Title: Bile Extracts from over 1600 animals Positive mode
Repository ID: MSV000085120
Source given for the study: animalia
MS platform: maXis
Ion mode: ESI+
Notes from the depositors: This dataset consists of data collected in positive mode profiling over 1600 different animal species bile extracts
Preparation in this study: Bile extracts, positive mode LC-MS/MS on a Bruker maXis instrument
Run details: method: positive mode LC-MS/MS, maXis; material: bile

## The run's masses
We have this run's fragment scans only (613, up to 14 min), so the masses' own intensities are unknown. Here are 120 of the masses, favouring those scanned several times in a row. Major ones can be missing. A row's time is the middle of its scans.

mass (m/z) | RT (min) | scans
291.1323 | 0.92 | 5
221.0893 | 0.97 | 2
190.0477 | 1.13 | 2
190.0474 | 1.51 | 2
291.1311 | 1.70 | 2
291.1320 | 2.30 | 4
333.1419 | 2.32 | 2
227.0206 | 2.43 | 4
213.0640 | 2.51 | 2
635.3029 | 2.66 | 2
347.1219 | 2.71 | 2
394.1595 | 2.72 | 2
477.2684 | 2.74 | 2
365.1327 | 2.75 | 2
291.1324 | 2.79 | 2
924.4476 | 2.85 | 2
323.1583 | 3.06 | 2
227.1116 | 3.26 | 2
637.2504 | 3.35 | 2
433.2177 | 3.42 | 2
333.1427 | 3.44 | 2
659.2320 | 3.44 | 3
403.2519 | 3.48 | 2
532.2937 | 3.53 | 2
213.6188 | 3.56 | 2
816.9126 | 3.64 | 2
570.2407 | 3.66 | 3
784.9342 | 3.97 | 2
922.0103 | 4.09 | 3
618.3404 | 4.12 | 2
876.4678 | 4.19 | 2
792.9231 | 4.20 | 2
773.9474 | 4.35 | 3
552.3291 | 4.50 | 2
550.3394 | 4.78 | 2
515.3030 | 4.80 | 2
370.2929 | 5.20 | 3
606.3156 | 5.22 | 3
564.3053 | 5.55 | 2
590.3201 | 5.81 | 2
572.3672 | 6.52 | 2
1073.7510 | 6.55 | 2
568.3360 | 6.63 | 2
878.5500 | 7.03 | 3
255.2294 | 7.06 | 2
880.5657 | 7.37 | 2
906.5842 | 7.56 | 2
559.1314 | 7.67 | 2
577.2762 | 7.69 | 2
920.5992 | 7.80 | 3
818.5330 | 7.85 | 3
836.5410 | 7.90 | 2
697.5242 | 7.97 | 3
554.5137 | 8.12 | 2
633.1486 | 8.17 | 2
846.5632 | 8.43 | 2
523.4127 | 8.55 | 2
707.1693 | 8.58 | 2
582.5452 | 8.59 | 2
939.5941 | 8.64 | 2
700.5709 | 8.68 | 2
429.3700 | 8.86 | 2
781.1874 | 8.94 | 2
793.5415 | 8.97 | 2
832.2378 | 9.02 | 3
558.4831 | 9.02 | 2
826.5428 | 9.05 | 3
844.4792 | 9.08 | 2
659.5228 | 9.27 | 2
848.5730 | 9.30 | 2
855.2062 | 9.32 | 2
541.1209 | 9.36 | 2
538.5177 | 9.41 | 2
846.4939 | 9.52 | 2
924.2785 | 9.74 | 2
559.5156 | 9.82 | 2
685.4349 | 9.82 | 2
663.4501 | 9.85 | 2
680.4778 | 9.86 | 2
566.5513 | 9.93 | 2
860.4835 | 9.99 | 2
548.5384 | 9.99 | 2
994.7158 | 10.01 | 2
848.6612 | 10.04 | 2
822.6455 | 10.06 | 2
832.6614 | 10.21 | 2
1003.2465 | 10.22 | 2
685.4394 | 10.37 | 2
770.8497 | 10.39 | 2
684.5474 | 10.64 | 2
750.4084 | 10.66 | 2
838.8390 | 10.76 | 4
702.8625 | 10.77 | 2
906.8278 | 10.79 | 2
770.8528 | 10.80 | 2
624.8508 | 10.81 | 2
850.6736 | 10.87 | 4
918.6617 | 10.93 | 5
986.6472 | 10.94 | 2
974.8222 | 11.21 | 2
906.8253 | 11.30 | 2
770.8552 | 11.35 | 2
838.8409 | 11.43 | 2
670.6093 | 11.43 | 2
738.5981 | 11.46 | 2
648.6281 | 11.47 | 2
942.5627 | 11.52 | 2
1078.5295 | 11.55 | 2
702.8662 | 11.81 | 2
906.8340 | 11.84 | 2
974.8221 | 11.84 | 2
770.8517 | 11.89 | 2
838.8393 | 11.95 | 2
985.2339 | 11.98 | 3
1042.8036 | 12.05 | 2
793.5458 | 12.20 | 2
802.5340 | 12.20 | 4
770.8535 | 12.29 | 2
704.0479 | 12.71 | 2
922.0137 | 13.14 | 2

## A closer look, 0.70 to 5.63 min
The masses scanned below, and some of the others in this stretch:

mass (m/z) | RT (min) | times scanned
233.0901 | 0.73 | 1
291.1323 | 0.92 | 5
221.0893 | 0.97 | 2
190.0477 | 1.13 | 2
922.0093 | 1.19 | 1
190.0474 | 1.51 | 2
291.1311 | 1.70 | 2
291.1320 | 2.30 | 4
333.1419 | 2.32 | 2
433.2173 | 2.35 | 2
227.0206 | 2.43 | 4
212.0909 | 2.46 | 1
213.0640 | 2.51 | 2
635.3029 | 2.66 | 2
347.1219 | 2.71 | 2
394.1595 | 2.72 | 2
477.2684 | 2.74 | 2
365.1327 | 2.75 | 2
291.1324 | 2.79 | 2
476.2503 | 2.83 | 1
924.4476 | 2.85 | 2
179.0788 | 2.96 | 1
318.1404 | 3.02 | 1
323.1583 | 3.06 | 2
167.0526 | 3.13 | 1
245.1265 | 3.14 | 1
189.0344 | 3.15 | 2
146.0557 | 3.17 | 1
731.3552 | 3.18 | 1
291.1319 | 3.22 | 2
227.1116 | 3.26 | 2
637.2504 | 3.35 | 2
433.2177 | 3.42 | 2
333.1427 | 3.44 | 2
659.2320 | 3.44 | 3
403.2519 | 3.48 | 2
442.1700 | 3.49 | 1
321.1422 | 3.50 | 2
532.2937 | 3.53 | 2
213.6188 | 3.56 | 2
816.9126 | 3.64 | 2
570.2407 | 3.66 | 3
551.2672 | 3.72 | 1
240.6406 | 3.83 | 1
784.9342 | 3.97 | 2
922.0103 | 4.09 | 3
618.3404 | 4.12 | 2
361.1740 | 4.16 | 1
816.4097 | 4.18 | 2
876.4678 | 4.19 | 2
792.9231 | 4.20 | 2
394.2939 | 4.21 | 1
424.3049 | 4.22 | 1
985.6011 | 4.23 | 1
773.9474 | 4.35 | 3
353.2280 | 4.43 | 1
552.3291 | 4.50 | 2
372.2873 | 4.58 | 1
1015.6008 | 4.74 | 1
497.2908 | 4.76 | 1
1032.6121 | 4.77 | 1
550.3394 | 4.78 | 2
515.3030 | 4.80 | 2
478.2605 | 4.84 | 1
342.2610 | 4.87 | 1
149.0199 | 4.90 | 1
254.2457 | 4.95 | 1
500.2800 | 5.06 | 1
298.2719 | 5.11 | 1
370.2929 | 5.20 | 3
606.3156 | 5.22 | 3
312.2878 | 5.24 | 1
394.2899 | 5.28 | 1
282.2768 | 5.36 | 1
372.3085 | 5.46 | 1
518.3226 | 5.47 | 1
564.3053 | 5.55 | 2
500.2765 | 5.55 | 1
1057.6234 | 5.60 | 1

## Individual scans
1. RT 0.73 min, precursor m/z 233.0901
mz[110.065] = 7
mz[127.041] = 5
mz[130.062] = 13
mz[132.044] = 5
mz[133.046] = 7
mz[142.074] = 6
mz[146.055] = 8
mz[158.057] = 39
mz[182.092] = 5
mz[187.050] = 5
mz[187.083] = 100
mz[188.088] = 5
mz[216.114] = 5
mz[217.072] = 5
Tentative composition C12H13N2O3+. A better scan would help confirm this.

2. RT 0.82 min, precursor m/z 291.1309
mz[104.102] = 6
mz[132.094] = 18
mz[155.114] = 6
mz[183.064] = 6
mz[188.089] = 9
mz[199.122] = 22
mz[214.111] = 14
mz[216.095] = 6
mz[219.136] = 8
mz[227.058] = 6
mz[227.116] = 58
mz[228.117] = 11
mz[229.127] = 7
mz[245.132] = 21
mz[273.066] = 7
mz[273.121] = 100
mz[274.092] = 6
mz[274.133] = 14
Ion C15H19N2O4+, likely [M+H]+ of C15H18N2O4; structure open. A better scan would help confirm this. Confidence 0.78.
Peak assignments:
m/z 273.121 C15H17N2O3+ (loss of H2O)
m/z 227.116 C14H15N2O+ (loss of CH2O2 + H2O)
m/z 219.136 C14H19O2+ (loss of CN2O2)
m/z 199.122 C13H15N2+ (loss of C2H4O4)
m/z 183.064 C9H11O4+

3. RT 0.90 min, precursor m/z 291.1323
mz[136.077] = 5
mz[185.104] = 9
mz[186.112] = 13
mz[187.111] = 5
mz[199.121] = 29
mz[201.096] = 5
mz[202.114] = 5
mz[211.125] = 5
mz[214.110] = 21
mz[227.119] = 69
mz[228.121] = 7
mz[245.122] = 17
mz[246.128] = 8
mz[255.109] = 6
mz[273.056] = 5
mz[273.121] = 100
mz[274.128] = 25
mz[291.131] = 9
Ion C15H19N2O4+, likely [M+H]+ of C15H18N2O4; structure open. Confidence 0.90.
Peak assignments:
m/z 291.131 C15H19N2O4+ precursor
m/z 273.121 C15H17N2O3+ (loss of H2O)
m/z 227.119 C14H15N2O+ (loss of CH2O2 + H2O)
m/z 199.121 C13H15N2+ (loss of C2H4O4)
m/z 187.111 C13H15O+
m/z 186.112 C9H16NO3+
m/z 136.077 C8H10NO+

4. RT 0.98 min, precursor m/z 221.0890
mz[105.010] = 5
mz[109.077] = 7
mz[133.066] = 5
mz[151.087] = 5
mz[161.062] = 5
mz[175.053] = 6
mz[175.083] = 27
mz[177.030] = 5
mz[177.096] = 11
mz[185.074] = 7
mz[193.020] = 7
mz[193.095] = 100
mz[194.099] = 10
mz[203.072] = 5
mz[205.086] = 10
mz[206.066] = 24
Tentative composition C9H14N2NaO3+. Confidence 0.65.
Peak assignments:
m/z 193.095 C8H14N2NaO2+ (loss of CO)
m/z 175.083 C8H12N2NaO+ (loss of CH2O2)
m/z 151.087 C8H11N2O+ (loss of CH3NaO2)
m/z 133.066 C9H9O+
m/z 109.077 C6H9N2+

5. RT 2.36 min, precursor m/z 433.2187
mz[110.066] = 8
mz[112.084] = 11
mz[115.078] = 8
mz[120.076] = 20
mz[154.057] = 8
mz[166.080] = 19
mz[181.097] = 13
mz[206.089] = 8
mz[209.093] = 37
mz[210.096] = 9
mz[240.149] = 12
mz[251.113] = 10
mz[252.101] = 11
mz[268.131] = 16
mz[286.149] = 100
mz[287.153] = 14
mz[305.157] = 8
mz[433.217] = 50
Ion C20H29N6O5+, likely [M+H]+ of C20H28N6O5; structure open. Confidence 0.91. Class: Polypeptides. A better scan would help confirm this.
Peak assignments:
m/z 433.217 C20H29N6O5+ precursor
m/z 305.157 C10H21N6O5+
m/z 286.149 C11H20N5O4+
m/z 252.101 C16H14NO2+
m/z 251.113 C11H15N4O3+
m/z 240.149 C15H18N3+
m/z 209.093 C10H13N2O3+
m/z 181.097 C9H13N2O2+
m/z 120.076 C3H10N3O2+
Structure candidates, most likely first:
N=C(N)NCCCC(NC(=O)C1CCC(=O)N1)C(=O)NC(Cc1ccccc1)C(=O)O as [M+H]+ (in silico) 12%
Glu-Arg-Phe, NC(N)=NCCCC(NC(=O)C(N)CCC(=O)O)C(=O)NC(Cc1ccccc1)C(=O)O as [M+H-H2O]+ 4%
other 84%

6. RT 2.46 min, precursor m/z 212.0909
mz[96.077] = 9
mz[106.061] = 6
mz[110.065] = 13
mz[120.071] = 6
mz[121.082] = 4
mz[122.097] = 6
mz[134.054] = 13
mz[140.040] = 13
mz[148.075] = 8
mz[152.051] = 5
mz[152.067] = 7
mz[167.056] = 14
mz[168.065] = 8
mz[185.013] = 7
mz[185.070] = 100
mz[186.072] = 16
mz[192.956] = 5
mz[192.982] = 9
Tentative composition C10H14NO4+. A better scan would help confirm this. Confidence 0.78.
Peak assignments:
m/z 168.065 C8H10NO3+ (loss of C2H4O)
m/z 148.075 C9H10NO+ (loss of CH2O2 + H2O)
m/z 122.097 C8H12N+ (loss of C2H2O4)

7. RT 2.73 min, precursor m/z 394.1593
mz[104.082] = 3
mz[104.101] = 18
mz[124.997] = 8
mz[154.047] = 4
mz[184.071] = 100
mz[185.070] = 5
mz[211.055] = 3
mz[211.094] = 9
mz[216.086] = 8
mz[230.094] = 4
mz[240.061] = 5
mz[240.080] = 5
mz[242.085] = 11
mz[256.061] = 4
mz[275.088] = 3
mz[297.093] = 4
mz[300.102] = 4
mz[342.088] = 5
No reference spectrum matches. Ranked ion formulas (unconfirmed): C18H24N3O7+, score 0.27.

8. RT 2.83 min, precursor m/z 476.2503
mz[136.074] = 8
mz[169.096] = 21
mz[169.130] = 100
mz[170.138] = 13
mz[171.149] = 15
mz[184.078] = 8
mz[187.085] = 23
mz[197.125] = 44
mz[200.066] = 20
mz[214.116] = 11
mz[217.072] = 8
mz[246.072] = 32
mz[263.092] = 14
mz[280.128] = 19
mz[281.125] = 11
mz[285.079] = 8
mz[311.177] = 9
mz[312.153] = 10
Tentative composition C26H38NO5S+. A better scan would help confirm this. Confidence 0.74.
Peak assignments:
m/z 311.177 C24H23+
m/z 285.079 C13H17O5S+

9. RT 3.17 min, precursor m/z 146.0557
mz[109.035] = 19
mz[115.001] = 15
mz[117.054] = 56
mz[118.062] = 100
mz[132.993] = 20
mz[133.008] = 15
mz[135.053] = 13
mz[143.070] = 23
Tentative composition C7H9NNaO+. A better scan would help confirm this. Confidence 0.78.
Peak assignments:
m/z 118.062 C6H9NNa+ (loss of CO)

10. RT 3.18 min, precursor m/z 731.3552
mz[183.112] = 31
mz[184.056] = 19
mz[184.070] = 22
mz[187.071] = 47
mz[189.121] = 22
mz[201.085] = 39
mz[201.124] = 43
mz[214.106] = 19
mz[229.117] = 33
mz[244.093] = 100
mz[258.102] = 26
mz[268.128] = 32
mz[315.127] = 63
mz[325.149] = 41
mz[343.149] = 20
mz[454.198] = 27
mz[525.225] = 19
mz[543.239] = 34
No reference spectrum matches. Formula: undetermined.

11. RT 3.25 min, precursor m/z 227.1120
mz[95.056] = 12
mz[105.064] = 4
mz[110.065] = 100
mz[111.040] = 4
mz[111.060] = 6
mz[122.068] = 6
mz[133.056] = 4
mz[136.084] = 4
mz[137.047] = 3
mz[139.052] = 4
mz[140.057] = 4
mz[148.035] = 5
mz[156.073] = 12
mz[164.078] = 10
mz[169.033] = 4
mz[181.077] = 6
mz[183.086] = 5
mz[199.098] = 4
The ion is C9H15N4O3+. A better scan would help confirm this. Some main peaks are unassigned, so the spectrum may be mixed.

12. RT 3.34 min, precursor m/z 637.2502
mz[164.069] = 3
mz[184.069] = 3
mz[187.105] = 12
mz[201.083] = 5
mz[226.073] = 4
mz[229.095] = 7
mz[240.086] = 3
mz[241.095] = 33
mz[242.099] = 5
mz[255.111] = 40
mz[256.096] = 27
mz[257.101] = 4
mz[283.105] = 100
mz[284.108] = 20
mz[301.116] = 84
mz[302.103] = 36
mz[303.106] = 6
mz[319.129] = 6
Tentative composition C32H37N4O10+. This ion alone may not settle the call. Confidence 0.87.
Peak assignments:
m/z 319.129 C16H19N2O5+
m/z 302.103 C16H16NO5+
m/z 256.096 C15H14NO3+
m/z 241.095 C14H13N2O2+

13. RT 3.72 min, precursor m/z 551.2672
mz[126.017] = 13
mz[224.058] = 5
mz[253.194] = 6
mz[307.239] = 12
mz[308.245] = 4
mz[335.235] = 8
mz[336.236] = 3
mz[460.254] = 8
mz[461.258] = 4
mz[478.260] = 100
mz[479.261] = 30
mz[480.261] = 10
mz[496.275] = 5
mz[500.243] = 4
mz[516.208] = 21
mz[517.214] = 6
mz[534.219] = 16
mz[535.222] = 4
Tentative composition C27H44NaO8S+. This ion alone may not settle the call. Confidence 0.87.

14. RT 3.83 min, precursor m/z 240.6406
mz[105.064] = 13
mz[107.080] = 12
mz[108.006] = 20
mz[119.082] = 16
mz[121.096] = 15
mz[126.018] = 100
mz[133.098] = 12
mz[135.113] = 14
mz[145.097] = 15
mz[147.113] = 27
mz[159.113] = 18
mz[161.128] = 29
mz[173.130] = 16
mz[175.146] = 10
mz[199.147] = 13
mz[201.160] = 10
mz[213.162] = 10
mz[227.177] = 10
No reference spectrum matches. Formula: undetermined.

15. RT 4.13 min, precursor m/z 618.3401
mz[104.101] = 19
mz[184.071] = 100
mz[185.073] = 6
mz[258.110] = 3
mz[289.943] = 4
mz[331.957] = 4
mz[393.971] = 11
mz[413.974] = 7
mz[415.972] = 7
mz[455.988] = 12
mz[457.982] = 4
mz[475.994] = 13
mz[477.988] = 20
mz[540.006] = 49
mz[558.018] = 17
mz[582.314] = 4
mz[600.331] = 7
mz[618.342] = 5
Tentative composition C30H53NO10P+. Some main peaks are unassigned, so the spectrum may be mixed.

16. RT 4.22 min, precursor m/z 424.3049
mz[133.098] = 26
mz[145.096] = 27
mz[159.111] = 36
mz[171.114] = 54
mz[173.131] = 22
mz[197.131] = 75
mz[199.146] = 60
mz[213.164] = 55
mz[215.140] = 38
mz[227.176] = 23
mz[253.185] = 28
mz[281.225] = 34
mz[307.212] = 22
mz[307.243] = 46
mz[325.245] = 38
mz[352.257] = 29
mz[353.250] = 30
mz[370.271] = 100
Tentative composition C24H42NO5+. Confidence 0.79.
Peak assignments:
m/z 353.250 C24H33O2+
m/z 307.243 C23H31+
m/z 281.225 C21H29+
m/z 213.164 C16H21+
m/z 199.146 C15H19+
m/z 197.131 C15H17+
m/z 173.131 C13H17+

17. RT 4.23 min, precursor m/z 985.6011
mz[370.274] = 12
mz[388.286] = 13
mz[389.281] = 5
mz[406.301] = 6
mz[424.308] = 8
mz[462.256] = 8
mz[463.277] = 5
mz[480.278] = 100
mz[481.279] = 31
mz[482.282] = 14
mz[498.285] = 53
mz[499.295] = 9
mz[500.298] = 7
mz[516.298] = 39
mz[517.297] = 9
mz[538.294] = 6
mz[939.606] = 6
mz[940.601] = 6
Ion C52H86N2NaO14+, likely [2M+Na]+ of C26H43NO7; structure open. This ion alone may not settle the call. Confidence 0.71.
Peak assignments:
m/z 462.256 C18H40NO12+
m/z 388.286 C24H38NO3+

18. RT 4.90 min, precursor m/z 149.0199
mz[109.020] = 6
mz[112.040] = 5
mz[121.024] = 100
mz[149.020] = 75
Tentative composition C6H6NaO3+. May be an in-source fragment. Confidence 0.76.
Peak assignments:
m/z 149.020 C6H6NaO3+ precursor
m/z 121.024 C5H6NaO2+ (loss of CO)

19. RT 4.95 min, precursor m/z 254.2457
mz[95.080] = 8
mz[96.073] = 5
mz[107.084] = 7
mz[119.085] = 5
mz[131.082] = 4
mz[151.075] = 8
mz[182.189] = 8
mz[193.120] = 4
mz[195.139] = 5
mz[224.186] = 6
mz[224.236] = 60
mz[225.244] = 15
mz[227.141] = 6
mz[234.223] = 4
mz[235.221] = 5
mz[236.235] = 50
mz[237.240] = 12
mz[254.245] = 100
Tentative composition C16H32NO+. A better scan would help confirm this. Confidence 0.86.
Peak assignments:
m/z 254.245 C16H32NO+ precursor
m/z 236.235 C16H30N+ (loss of H2O)
m/z 224.236 C15H30N+ (loss of CH2O)
m/z 182.189 C12H24N+ (loss of C4H8O)
m/z 119.085 C9H11+
m/z 107.084 C8H11+

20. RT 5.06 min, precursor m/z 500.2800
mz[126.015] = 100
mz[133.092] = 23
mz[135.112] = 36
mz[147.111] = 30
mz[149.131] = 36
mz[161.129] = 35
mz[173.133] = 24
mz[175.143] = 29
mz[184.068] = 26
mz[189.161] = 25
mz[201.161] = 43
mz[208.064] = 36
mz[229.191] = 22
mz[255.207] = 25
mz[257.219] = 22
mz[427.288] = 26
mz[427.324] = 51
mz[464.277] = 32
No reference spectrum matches. Formula: undetermined. By mass alone: 173.133 C13H17+, 147.111 C6H15N2O2+.

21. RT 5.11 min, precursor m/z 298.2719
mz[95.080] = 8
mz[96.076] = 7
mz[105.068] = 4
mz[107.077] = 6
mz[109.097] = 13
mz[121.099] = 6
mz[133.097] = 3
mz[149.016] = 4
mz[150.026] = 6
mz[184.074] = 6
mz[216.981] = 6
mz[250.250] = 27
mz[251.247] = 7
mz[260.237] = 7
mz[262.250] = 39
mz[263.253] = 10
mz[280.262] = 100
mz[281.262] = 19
Ion C18H36NO2+, likely [M+H]+ of C18H35NO2; structure open. A better scan would help confirm this. Confidence 0.86.
Peak assignments:
m/z 280.262 C18H34NO+ (loss of H2O)
m/z 262.250 C18H32N+ (loss of 2 H2O)

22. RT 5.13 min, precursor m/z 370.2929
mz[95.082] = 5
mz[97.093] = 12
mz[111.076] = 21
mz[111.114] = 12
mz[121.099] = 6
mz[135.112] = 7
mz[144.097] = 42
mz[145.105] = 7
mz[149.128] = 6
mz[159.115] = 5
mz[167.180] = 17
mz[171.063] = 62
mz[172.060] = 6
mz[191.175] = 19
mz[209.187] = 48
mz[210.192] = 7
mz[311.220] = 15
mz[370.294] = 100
Tentative composition C21H40NO4+. Some main peaks are unassigned, so the spectrum may be mixed.

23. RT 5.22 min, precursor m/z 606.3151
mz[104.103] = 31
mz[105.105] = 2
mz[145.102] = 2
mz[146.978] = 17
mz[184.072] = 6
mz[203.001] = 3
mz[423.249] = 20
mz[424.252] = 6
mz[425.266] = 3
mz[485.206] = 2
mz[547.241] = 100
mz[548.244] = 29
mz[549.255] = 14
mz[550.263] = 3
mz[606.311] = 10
Tentative composition C27H54KNO9P+. This ion alone may not settle the call. Confidence 0.57.
Peak assignments:
m/z 606.311 C27H54KNO9P+ precursor
m/z 549.255 C24H47KO9P+ (loss of C3H7N)
m/z 547.241 C24H45KO9P+ (loss of C3H9N)

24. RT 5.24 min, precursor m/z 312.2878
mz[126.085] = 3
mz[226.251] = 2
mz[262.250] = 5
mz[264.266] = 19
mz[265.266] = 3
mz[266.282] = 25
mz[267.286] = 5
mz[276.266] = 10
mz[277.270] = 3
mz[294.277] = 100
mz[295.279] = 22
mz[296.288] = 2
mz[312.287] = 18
Ion C19H38NO2+, likely [M+H]+ of C19H37NO2; structure open. Confidence 0.70.
Peak assignments:
m/z 312.287 C19H38NO2+ precursor
m/z 294.277 C19H36NO+ (loss of H2O)
m/z 276.266 C19H34N+ (loss of 2 H2O)
m/z 266.282 C18H36N+ (loss of CH2O2)
m/z 264.266 C18H34N+ (loss of CH4O2)

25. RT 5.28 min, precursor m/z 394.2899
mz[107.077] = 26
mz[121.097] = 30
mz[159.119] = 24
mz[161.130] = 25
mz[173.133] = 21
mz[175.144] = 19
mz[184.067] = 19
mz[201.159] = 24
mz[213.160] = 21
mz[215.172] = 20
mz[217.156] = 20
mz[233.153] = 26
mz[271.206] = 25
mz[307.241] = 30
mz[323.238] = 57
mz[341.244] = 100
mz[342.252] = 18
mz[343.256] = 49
Tentative composition C23H40NO4+. A better scan would help confirm this. Some main peaks are unassigned, so the spectrum may be mixed.

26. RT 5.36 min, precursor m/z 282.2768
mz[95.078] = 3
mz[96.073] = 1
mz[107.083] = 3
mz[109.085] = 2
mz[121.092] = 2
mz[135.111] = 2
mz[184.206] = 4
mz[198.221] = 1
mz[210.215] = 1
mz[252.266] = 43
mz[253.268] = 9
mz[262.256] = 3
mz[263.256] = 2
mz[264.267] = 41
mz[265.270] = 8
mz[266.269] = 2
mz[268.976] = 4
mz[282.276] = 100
Ion C18H36NO+, likely [M+H]+ of C18H35NO; structure open. A better scan would help confirm this. Confidence 0.80.
Peak assignments:
m/z 282.276 C18H36NO+ precursor
m/z 264.267 C18H34N+ (loss of H2O)
m/z 252.266 C17H34N+ (loss of CH2O)
m/z 184.206 C12H26N+ (loss of C6H10O)

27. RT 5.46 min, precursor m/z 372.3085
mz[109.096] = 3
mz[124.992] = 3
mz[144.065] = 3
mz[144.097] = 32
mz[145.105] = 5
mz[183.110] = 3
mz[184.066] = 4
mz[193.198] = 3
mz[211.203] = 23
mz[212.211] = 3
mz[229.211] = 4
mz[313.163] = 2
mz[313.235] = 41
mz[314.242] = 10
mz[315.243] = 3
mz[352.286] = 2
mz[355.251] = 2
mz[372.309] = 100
The ion is C21H42NO4+.

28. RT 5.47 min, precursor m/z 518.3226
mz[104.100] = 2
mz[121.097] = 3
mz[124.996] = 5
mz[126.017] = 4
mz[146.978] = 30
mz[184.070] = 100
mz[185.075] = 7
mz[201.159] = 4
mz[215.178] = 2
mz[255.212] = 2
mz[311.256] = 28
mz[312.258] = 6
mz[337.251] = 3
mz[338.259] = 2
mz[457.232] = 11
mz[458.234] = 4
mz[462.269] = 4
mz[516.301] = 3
The ion is C26H49NO7P+.

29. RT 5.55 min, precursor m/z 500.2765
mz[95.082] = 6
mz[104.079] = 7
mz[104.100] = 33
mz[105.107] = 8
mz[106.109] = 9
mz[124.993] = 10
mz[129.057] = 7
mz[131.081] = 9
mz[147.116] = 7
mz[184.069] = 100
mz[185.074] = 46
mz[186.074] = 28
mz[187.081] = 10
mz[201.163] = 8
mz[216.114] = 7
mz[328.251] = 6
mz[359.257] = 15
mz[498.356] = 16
The ion is C25H43NO7P+. A better scan would help confirm this.

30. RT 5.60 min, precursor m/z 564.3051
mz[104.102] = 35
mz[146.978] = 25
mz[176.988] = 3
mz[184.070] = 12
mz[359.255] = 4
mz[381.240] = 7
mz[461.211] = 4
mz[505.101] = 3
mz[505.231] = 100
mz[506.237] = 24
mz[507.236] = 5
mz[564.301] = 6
Likely the lipid LPC 20:5 (C28H48NO7P, [M+Na]+). Confidence 0.80.
Peak assignments:
m/z 564.301 C28H48NNaO7P+ precursor
m/z 505.231 C25H39NaO7P+ (loss of C3H9N)

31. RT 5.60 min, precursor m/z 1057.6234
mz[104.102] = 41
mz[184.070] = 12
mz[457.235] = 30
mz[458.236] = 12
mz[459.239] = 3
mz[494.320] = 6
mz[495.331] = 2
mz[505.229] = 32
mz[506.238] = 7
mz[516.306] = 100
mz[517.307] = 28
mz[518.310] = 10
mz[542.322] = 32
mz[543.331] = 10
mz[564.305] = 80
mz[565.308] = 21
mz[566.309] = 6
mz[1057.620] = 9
The ion is C52H96N2NaO14P2+. This ion alone may not settle the call.

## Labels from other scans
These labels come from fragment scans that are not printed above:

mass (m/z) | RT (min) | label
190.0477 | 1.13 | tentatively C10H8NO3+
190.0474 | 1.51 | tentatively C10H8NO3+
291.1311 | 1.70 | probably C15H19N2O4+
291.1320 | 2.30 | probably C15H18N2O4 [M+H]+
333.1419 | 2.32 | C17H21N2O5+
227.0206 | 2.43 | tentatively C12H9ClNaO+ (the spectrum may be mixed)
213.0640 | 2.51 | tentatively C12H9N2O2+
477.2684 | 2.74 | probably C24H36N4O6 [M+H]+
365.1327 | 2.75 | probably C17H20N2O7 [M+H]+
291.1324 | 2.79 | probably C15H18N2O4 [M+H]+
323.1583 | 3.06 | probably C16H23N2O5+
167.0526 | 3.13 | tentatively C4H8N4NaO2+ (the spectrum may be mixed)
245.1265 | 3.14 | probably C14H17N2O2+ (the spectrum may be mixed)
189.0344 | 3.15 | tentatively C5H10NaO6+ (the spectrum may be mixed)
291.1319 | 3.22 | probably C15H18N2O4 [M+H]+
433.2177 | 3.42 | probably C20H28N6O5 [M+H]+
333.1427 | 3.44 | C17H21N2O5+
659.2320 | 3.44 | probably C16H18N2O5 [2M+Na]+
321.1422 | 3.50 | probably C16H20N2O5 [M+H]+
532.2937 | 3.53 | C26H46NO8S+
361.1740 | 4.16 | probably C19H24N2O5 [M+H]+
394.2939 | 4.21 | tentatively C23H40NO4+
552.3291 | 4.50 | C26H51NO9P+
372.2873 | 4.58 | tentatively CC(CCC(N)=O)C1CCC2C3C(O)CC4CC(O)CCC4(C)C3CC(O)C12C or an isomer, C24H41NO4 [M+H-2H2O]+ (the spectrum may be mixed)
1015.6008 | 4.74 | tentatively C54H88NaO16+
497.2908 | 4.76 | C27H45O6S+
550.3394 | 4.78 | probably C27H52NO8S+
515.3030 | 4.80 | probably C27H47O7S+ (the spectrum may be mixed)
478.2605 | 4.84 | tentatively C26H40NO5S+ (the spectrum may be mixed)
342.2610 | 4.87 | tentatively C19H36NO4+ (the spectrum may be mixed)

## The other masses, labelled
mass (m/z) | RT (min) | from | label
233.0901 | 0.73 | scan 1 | tentatively C12H13N2O3+
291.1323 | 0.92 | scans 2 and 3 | probably C15H18N2O4 [M+H]+
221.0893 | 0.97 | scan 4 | tentatively C9H14N2NaO3+
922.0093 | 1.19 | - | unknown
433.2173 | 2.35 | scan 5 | probably C20H28N6O5 [M+H]+
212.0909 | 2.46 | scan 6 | tentatively C10H14NO4+
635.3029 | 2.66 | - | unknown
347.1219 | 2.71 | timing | probably [M+H-H2O]+ of the molecule that gives 365.1327 (C17H20N2O7)
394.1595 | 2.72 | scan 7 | unknown
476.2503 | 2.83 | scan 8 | tentatively C26H38NO5S+
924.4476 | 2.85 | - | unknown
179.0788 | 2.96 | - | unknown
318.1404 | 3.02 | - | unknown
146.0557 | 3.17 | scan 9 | tentatively C7H9NNaO+
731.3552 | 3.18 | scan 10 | unknown
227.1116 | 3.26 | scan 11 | probably C9H15N4O3+ (the spectrum may be mixed)
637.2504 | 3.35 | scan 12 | tentatively C32H37N4O10+
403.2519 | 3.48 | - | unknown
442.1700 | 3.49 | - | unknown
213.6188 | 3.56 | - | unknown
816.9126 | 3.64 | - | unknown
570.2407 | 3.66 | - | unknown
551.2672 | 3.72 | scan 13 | tentatively C27H44NaO8S+
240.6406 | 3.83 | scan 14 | unknown
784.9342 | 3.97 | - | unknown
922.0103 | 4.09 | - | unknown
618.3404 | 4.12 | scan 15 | tentatively C30H53NO10P+ (the spectrum may be mixed)
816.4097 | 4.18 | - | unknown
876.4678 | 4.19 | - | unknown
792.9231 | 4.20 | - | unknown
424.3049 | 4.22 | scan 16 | tentatively C24H42NO5+
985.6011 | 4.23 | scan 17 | probably C26H43NO7 [2M+Na]+
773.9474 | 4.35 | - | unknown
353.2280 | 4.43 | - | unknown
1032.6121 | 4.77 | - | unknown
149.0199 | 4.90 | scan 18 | tentatively C6H6NaO3+
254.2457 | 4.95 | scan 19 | tentatively C16H32NO+
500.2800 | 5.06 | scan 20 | unknown
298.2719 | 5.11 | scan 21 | probably C18H35NO2 [M+H]+
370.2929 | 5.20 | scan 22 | tentatively C21H40NO4+ (the spectrum may be mixed)
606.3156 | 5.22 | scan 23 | tentatively C27H54KNO9P+
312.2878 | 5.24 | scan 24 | probably C19H37NO2 [M+H]+
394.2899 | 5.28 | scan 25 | tentatively C23H40NO4+ (the spectrum may be mixed)
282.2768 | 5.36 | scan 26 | probably C18H35NO [M+H]+
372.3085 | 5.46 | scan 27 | probably C21H42NO4+
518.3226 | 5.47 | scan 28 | probably C26H49NO7P+
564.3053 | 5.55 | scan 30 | likely LPC 20:5, C28H48NO7P [M+Na]+
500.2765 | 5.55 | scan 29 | probably C25H43NO7P+
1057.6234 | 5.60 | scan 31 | probably C52H96N2NaO14P2+

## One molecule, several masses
- At 2.75 min, 2 masses probably come from one molecule, C17H20N2O7: 365.1327 [M+H]+ and 347.1219 [M+H-H2O]+.